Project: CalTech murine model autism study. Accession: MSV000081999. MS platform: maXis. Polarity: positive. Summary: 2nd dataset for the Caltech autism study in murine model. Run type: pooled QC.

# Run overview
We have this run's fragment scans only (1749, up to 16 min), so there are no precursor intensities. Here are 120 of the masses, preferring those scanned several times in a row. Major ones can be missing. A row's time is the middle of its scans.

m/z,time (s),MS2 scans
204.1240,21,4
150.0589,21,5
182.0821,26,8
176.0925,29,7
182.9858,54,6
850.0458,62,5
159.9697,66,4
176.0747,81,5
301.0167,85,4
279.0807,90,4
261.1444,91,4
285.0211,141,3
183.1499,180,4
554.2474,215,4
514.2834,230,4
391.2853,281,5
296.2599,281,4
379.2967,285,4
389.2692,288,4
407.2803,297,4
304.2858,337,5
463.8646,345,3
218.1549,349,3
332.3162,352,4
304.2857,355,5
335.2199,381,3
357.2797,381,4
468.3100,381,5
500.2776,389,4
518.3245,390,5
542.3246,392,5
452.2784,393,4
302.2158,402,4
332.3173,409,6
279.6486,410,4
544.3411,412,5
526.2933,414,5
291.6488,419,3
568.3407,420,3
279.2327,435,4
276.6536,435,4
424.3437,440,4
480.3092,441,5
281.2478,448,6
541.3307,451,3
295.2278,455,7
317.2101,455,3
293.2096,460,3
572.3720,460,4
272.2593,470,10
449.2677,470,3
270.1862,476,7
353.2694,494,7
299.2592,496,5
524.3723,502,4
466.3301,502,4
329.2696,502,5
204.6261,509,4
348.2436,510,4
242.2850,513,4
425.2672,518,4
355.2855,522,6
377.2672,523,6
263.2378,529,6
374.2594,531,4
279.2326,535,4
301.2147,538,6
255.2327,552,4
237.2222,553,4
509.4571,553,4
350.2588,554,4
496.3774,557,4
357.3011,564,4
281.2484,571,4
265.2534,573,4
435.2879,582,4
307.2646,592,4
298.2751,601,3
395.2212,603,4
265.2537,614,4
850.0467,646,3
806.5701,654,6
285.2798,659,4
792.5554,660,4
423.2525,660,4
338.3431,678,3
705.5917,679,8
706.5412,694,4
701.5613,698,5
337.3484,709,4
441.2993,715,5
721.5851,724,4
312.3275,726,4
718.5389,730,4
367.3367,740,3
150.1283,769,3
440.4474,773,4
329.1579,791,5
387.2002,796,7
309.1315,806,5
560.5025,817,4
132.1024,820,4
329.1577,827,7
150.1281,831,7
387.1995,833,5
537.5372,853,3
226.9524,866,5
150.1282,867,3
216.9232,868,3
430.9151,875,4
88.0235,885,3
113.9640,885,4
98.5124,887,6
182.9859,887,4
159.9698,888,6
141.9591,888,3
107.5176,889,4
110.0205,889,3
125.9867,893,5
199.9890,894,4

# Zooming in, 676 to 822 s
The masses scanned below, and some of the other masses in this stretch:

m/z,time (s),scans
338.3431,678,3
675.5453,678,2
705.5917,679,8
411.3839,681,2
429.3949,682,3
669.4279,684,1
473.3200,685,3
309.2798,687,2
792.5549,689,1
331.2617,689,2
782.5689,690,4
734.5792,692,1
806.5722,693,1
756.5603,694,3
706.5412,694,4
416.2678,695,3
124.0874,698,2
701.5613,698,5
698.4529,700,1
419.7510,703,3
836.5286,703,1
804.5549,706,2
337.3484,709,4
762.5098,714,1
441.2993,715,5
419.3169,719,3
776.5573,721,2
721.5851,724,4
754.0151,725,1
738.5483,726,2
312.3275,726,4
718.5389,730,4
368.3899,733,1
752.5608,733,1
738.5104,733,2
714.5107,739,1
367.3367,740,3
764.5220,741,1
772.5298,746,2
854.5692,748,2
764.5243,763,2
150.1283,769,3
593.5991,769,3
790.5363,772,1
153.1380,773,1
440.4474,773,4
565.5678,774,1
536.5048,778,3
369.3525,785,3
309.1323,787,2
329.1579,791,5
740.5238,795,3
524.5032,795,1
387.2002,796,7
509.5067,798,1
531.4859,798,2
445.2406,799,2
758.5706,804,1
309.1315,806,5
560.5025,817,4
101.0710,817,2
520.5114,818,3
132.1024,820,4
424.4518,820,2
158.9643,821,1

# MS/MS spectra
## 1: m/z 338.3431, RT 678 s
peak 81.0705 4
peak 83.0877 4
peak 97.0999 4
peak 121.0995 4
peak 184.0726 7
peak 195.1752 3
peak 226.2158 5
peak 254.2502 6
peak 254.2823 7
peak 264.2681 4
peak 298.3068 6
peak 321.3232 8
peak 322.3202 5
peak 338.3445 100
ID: Low-mass fragments fit 81.0705 C6H9+. Formula: undetermined. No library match.

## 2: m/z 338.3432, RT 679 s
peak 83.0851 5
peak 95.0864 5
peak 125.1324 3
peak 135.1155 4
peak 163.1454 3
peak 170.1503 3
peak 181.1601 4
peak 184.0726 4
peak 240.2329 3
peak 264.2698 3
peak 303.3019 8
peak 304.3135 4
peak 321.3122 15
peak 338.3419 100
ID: The ion is C22H44NO+.

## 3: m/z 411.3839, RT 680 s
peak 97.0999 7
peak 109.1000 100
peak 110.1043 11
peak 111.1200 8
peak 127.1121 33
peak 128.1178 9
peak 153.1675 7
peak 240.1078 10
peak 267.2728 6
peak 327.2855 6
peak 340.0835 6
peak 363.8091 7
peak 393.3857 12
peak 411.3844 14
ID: The ion is C26H51O3+. A better scan would help confirm this.

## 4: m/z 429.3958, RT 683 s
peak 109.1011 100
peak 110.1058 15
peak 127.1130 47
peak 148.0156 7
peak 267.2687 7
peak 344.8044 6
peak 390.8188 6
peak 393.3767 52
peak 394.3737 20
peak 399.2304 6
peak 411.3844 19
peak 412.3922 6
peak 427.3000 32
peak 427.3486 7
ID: Tentative composition C26H53O4+. A better scan would help confirm this.
Assigned peaks:
  109.1011 C8H13+
  127.1130 C8H15O+
  267.2687 C18H35O+
  411.3844 C26H51O3+ (H2O lost)

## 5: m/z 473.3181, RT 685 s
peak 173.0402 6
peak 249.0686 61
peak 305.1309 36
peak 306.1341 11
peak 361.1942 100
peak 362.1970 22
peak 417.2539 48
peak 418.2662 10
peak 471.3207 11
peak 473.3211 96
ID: Ion C29H46O3P+, likely [M+H]+ of C29H45O3P; structure open. Likely class: Benzene and substituted derivatives.
Ranked candidates for C29H45O3P [M+H]+:
  CC(C)(C)c1ccc(OP(C)(=O)Oc2ccc(C(C)(C)C)cc2C(C)(C)C)c(C(C)(C)C)c1, p=0.25
  bis(2,4-ditert-butylphenyl) methyl phosphite, COP(Oc1ccc(C(C)(C)C)cc1C(C)(C)C)Oc1ccc(C(C)(C)C)cc1C(C)(C)C, p=0.14
  Cc1cc(C(C)(C)C)c(OP(O)Oc2ccc(C(C)(C)C)cc2C(C)(C)C)c(C(C)(C)C)c1, p=0.11
  not listed, p=0.50
Assigned peaks:
  249.0686 C13H14O3P+
  305.1309 C17H22O3P+
  361.1942 C21H30O3P+
  418.2662 C25H39O3P+•
  473.3211 precursor

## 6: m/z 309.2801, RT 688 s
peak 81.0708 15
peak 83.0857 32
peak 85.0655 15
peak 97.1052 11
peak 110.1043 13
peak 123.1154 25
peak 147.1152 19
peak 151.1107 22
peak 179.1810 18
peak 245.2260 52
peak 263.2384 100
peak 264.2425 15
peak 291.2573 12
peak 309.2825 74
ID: Neutral losses: C2H6O to 263.2384. Tentative formulas, best first: C20H37O2+ 0.58. If right, neutral C20H36O2, [M+H]+. Under C20H37O2+: fragment formulas: 263.2384 C18H31O+, 245.2260 C18H29+, 85.0655 C5H9O+, 83.0857 C6H11+, 81.0708 C6H9+. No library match.

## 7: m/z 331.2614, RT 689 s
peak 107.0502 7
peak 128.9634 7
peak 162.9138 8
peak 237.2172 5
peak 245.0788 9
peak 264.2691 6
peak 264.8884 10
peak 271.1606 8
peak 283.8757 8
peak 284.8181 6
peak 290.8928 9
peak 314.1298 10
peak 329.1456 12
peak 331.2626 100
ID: The ion is C20H36NaO2+. This ion alone may not settle the call.

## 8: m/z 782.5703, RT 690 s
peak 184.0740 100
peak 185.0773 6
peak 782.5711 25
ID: Probably PC 36:4, C44H80NO8P, as [M+H]+.
Assigned peaks:
  184.0740 C5H15NO4P+
  782.5711 precursor

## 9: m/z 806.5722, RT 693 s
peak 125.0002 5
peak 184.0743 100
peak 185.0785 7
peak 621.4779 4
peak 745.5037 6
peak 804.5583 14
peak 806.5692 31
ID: Ion C46H81NO8P+, likely [M+H]+ of C46H80NO8P; structure open. Likely class: Glycerophospholipids.
Assigned peaks:
  125.0002 C2H6O4P+
  184.0743 C5H15NO4P+
  806.5692 precursor

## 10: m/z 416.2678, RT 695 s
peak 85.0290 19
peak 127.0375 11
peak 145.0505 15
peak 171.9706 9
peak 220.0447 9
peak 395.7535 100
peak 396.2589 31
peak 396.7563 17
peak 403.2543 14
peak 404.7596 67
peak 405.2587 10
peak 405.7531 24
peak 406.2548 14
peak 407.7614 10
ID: Low-mass fragments fit 85.0290 C4H5O2+. Formula: undetermined. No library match.

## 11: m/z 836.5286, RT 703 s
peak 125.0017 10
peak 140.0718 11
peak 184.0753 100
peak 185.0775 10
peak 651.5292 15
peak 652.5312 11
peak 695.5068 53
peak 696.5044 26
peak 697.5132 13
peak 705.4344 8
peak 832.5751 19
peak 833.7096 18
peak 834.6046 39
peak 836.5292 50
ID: Level 4: C49H75NO8P+.
Assigned peaks:
  140.0718 C7H10NO2+
  184.0753 C12H10NO+
  652.5312 C42H70NO4+
  695.5068 C47H67O4+
  836.5292 precursor

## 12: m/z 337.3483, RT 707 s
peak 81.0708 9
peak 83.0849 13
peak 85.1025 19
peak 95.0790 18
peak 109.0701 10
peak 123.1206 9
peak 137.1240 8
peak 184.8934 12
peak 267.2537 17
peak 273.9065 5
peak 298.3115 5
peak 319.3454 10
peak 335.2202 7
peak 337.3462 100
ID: Tentative composition C23H45O+. A better scan would help confirm this.

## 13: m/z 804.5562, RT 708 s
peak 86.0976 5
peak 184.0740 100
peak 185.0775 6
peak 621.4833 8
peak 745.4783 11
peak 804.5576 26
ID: Lipid PC 38:7 (C46H78NO8P, [M+H]+); chains and positions are not fixed.
Assigned peaks:
  86.0976 C5H12N+
  184.0740 C5H15NO4P+
  804.5576 precursor

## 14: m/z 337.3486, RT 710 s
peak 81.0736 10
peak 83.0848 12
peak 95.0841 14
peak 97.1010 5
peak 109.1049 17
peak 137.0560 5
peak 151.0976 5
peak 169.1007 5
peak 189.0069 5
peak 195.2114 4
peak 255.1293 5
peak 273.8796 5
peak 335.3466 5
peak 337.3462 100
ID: Tentative composition C23H45O+. A better scan would help confirm this.

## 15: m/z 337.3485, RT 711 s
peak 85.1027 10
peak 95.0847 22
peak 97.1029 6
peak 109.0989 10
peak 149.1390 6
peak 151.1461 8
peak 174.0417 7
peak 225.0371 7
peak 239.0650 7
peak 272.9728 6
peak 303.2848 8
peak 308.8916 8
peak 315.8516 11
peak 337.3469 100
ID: Tentative composition C23H45O+. A better scan would help confirm this.

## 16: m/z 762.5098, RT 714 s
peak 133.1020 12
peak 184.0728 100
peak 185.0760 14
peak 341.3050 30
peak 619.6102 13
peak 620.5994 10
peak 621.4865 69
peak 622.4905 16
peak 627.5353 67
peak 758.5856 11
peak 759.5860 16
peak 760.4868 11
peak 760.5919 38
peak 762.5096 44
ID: Tentative composition C43H73NO8P+. Likely class: Glycerophospholipids.
Assigned peaks:
  133.1020 C10H13+
  341.3050 C21H41O3+
  627.5353 C41H71O4+
  762.5096 precursor

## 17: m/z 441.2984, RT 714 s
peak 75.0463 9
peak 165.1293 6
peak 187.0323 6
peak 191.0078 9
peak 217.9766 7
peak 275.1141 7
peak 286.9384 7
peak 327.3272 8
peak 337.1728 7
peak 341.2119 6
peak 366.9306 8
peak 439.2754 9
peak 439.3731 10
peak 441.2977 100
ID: The ion is C26H42NaO4+. This ion alone may not settle the call.

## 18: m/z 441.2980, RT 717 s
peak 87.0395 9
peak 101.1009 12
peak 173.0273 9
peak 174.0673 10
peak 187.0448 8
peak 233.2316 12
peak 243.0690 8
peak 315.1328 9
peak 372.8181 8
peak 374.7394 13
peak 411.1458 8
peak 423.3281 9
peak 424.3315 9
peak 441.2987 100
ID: The ion is C26H42NaO4+. This ion alone may not settle the call.

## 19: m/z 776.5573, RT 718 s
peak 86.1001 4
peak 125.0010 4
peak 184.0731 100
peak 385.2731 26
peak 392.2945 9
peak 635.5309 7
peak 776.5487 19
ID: The ion is C45H79NO7P+.
Assigned peaks:
  125.0010 C2H6O4P+
  184.0731 C5H15NO4P+
  385.2731 C18H42O6P+

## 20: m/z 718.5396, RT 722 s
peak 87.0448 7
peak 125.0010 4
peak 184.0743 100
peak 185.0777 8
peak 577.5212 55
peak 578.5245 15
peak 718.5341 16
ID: The ion is C39H77NO8P+. Likely class: Glycerophospholipids.
Assigned peaks:
  87.0448 C4H7O2+
  125.0010 C2H6O4P+
  184.0743 C5H15NO4P+
  577.5212 C37H69O4+
  718.5341 precursor

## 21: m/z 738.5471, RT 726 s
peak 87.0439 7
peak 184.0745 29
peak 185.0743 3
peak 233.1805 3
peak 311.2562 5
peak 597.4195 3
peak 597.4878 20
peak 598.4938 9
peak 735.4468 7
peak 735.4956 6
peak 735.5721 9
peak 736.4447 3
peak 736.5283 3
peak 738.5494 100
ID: Level 3: PC O-34:5 | C42H76NO7P | [M+H]+.
Assigned peaks:
  87.0439 C4H7O2+
  184.0745 C5H15NO4P+
  597.4195 C33H60NO6P+•
  738.5494 precursor

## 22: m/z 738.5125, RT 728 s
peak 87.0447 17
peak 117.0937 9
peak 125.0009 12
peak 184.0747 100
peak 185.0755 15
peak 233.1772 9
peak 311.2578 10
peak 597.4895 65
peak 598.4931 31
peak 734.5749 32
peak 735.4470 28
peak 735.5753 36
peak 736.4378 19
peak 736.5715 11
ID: The ion is C41H73NO8P+.
Assigned peaks:
  87.0447 C4H7O2+
  125.0009 C2H6O4P+
  184.0747 C5H15NO4P+
  311.2578 C19H35O3+
  597.4895 C39H65O4+

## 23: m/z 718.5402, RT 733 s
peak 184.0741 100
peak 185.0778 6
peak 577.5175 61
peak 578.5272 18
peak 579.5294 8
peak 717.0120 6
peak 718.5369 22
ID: The ion is C39H77NO8P+. Likely class: Glycerophospholipids.
Assigned peaks:
  184.0741 C5H15NO4P+
  578.5272 C33H73NO4P+
  718.5369 precursor

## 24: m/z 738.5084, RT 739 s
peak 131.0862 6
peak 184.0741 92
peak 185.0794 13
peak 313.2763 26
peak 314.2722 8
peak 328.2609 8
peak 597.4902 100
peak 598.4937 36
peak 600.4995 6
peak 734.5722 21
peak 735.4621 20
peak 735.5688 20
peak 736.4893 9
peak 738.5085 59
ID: The ion is C41H73NO8P+.
Assigned peaks:
  131.0862 C10H11+
  184.0741 C5H15NO4P+
  313.2763 C22H35N+•
  597.4902 C39H65O4+
  738.5085 precursor

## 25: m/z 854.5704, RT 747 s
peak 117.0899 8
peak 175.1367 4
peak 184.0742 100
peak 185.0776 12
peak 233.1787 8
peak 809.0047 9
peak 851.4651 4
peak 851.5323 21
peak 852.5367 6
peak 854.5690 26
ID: phosphatidylcholine; PC 42:10; C50H80NO8P; [M+H]+. Sum composition; the individual chains are not resolved.
Assigned peaks:
  184.0742 C5H15NO4P+
  854.5690 precursor

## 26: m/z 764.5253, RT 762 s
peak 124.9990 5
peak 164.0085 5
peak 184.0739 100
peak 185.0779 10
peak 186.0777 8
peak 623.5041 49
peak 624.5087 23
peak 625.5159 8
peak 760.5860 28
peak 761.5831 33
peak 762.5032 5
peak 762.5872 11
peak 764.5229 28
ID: The ion is C43H75NO8P+. Likely class: Glycerophospholipids.
Assigned peaks:
  184.0739 C5H15NO4P+
  623.5041 C41H67O4+
  764.5229 precursor

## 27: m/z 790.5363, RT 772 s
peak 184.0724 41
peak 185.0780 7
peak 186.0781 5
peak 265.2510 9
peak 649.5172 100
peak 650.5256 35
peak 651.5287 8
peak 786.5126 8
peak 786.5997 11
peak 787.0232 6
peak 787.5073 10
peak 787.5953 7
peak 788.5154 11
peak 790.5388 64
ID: Tentative composition C43H78NNaO8P+. Likely class: Glycerophospholipids. A better scan would help confirm this.
Assigned peaks:
  265.2510 C16H34NaO+
  649.5172 C41H70NaO4+
  650.5256 C37H74NNaO4P+
  790.5388 precursor

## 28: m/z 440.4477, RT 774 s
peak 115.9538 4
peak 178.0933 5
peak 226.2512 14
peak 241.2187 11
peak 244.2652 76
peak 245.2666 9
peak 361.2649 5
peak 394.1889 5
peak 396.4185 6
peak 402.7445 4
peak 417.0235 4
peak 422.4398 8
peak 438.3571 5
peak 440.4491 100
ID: The ion is C28H58NO2+.
Assigned peaks:
  244.2652 C15H34NO+
  440.4491 precursor

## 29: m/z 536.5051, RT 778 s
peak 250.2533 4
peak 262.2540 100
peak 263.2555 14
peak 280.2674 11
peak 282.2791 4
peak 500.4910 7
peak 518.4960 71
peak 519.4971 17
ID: Ion C34H66NO3+, likely [M+H]+ of C34H65NO3; structure open. Likely class: Sphingolipids.
Assigned peaks:
  250.2533 C17H32N+
  262.2540 C18H32N+
  282.2791 C18H36NO+
  518.4960 C34H64NO2+ (H2O lost)

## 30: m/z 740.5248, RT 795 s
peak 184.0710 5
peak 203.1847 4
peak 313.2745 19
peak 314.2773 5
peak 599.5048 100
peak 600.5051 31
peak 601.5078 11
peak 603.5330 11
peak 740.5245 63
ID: [M+H]+ of PE 36:4, C41H74NO8P (rule-based lipid annotation). Only the total of carbons and double bonds is known.
Assigned peaks:
  313.2745 C19H37O3+
  599.5048 C39H67O4+
  740.5245 precursor

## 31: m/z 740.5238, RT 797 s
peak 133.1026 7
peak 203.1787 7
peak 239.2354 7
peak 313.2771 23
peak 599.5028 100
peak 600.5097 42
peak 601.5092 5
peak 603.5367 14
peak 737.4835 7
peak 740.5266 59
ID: Lipid: PE 36:4 (C41H74NO8P, [M+H]+). Only the total of carbons and double bonds is known.
Assigned peaks:
  313.2771 C22H35N+•
  599.5028 C39H67O4+
  603.5367 C39H71O4+
  740.5266 precursor

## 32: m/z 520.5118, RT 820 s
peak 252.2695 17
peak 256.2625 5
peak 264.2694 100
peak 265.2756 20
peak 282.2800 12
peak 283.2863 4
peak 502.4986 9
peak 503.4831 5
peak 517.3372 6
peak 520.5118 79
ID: The fragments point to ceramide: Cer 18:1;O2/16:0, C34H67NO3, [M+H-H2O]+. Double-bond positions are not determined.
Assigned peaks:
  252.2695 C17H34N+
  264.2694 C18H34N+
  282.2800 C18H36NO+
  502.4986 C34H64NO+ (H2O lost)
  503.4831 C34H63O2+ (NH3 lost)
  520.5118 precursor

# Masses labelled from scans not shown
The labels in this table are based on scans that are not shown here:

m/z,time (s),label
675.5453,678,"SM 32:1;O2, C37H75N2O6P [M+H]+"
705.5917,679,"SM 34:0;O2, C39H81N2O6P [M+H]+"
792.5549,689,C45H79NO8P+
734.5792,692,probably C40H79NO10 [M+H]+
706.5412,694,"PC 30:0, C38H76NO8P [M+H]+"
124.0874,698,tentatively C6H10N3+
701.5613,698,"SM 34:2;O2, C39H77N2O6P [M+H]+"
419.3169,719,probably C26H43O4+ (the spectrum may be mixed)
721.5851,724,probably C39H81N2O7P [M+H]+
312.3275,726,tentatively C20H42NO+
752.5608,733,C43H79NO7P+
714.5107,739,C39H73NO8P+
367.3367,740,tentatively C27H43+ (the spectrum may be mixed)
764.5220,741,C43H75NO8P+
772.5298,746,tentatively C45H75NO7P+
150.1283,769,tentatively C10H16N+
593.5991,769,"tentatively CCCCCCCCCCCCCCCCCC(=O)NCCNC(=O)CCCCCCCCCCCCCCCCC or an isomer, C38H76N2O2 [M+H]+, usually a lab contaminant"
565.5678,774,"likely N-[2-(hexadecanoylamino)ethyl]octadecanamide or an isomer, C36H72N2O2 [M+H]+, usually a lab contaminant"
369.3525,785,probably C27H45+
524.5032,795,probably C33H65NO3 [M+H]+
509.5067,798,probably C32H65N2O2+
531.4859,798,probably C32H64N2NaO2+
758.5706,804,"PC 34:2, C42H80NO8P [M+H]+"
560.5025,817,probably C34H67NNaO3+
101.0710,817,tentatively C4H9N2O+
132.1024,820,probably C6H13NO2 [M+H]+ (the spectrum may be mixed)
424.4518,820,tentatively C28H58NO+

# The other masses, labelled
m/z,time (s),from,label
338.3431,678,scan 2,probably C22H44NO+
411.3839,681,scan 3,probably C26H51O3+
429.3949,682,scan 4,tentatively C26H53O4+
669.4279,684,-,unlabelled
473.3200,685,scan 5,probably C29H45O3P [M+H]+
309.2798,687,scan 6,unlabelled
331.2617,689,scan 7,probably C20H36NaO2+
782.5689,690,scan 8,"likely PC 36:4, C44H80NO8P [M+H]+"
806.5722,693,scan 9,probably C46H80NO8P [M+H]+
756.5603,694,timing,probably [M+Na]+ of the molecule that gives 734.5792 (C40H79NO10)
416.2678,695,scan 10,unlabelled
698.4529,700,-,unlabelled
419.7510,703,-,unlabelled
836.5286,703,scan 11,C49H75NO8P+
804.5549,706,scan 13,"PC 38:7, C46H78NO8P [M+H]+"
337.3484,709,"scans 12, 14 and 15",tentatively C23H45O+
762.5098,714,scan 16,tentatively C43H73NO8P+
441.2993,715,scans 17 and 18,probably C26H42NaO4+
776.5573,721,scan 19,C45H79NO7P+
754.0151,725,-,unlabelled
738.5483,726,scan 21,"PC O-34:5, C42H76NO7P [M+H]+"
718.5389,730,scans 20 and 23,C39H77NO8P+
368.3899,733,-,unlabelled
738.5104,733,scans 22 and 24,C41H73NO8P+
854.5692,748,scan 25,"PC 42:10, C50H80NO8P [M+H]+"
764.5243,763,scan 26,C43H75NO8P+
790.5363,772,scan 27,tentatively C43H78NNaO8P+
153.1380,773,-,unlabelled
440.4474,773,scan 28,C28H58NO2+
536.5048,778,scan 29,probably C34H65NO3 [M+H]+
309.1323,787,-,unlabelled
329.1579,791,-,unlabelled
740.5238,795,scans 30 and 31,"PE 36:4, C41H74NO8P [M+H]+"
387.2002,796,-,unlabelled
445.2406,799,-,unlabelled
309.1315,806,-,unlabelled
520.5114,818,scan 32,"Cer 18:1;O2/16:0, C34H67NO3 [M+H-H2O]+"
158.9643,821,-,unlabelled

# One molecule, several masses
- At 692 s, 2 masses probably come from one molecule, C40H79NO10: 734.5792 [M+H]+ and 756.5603 [M+Na]+.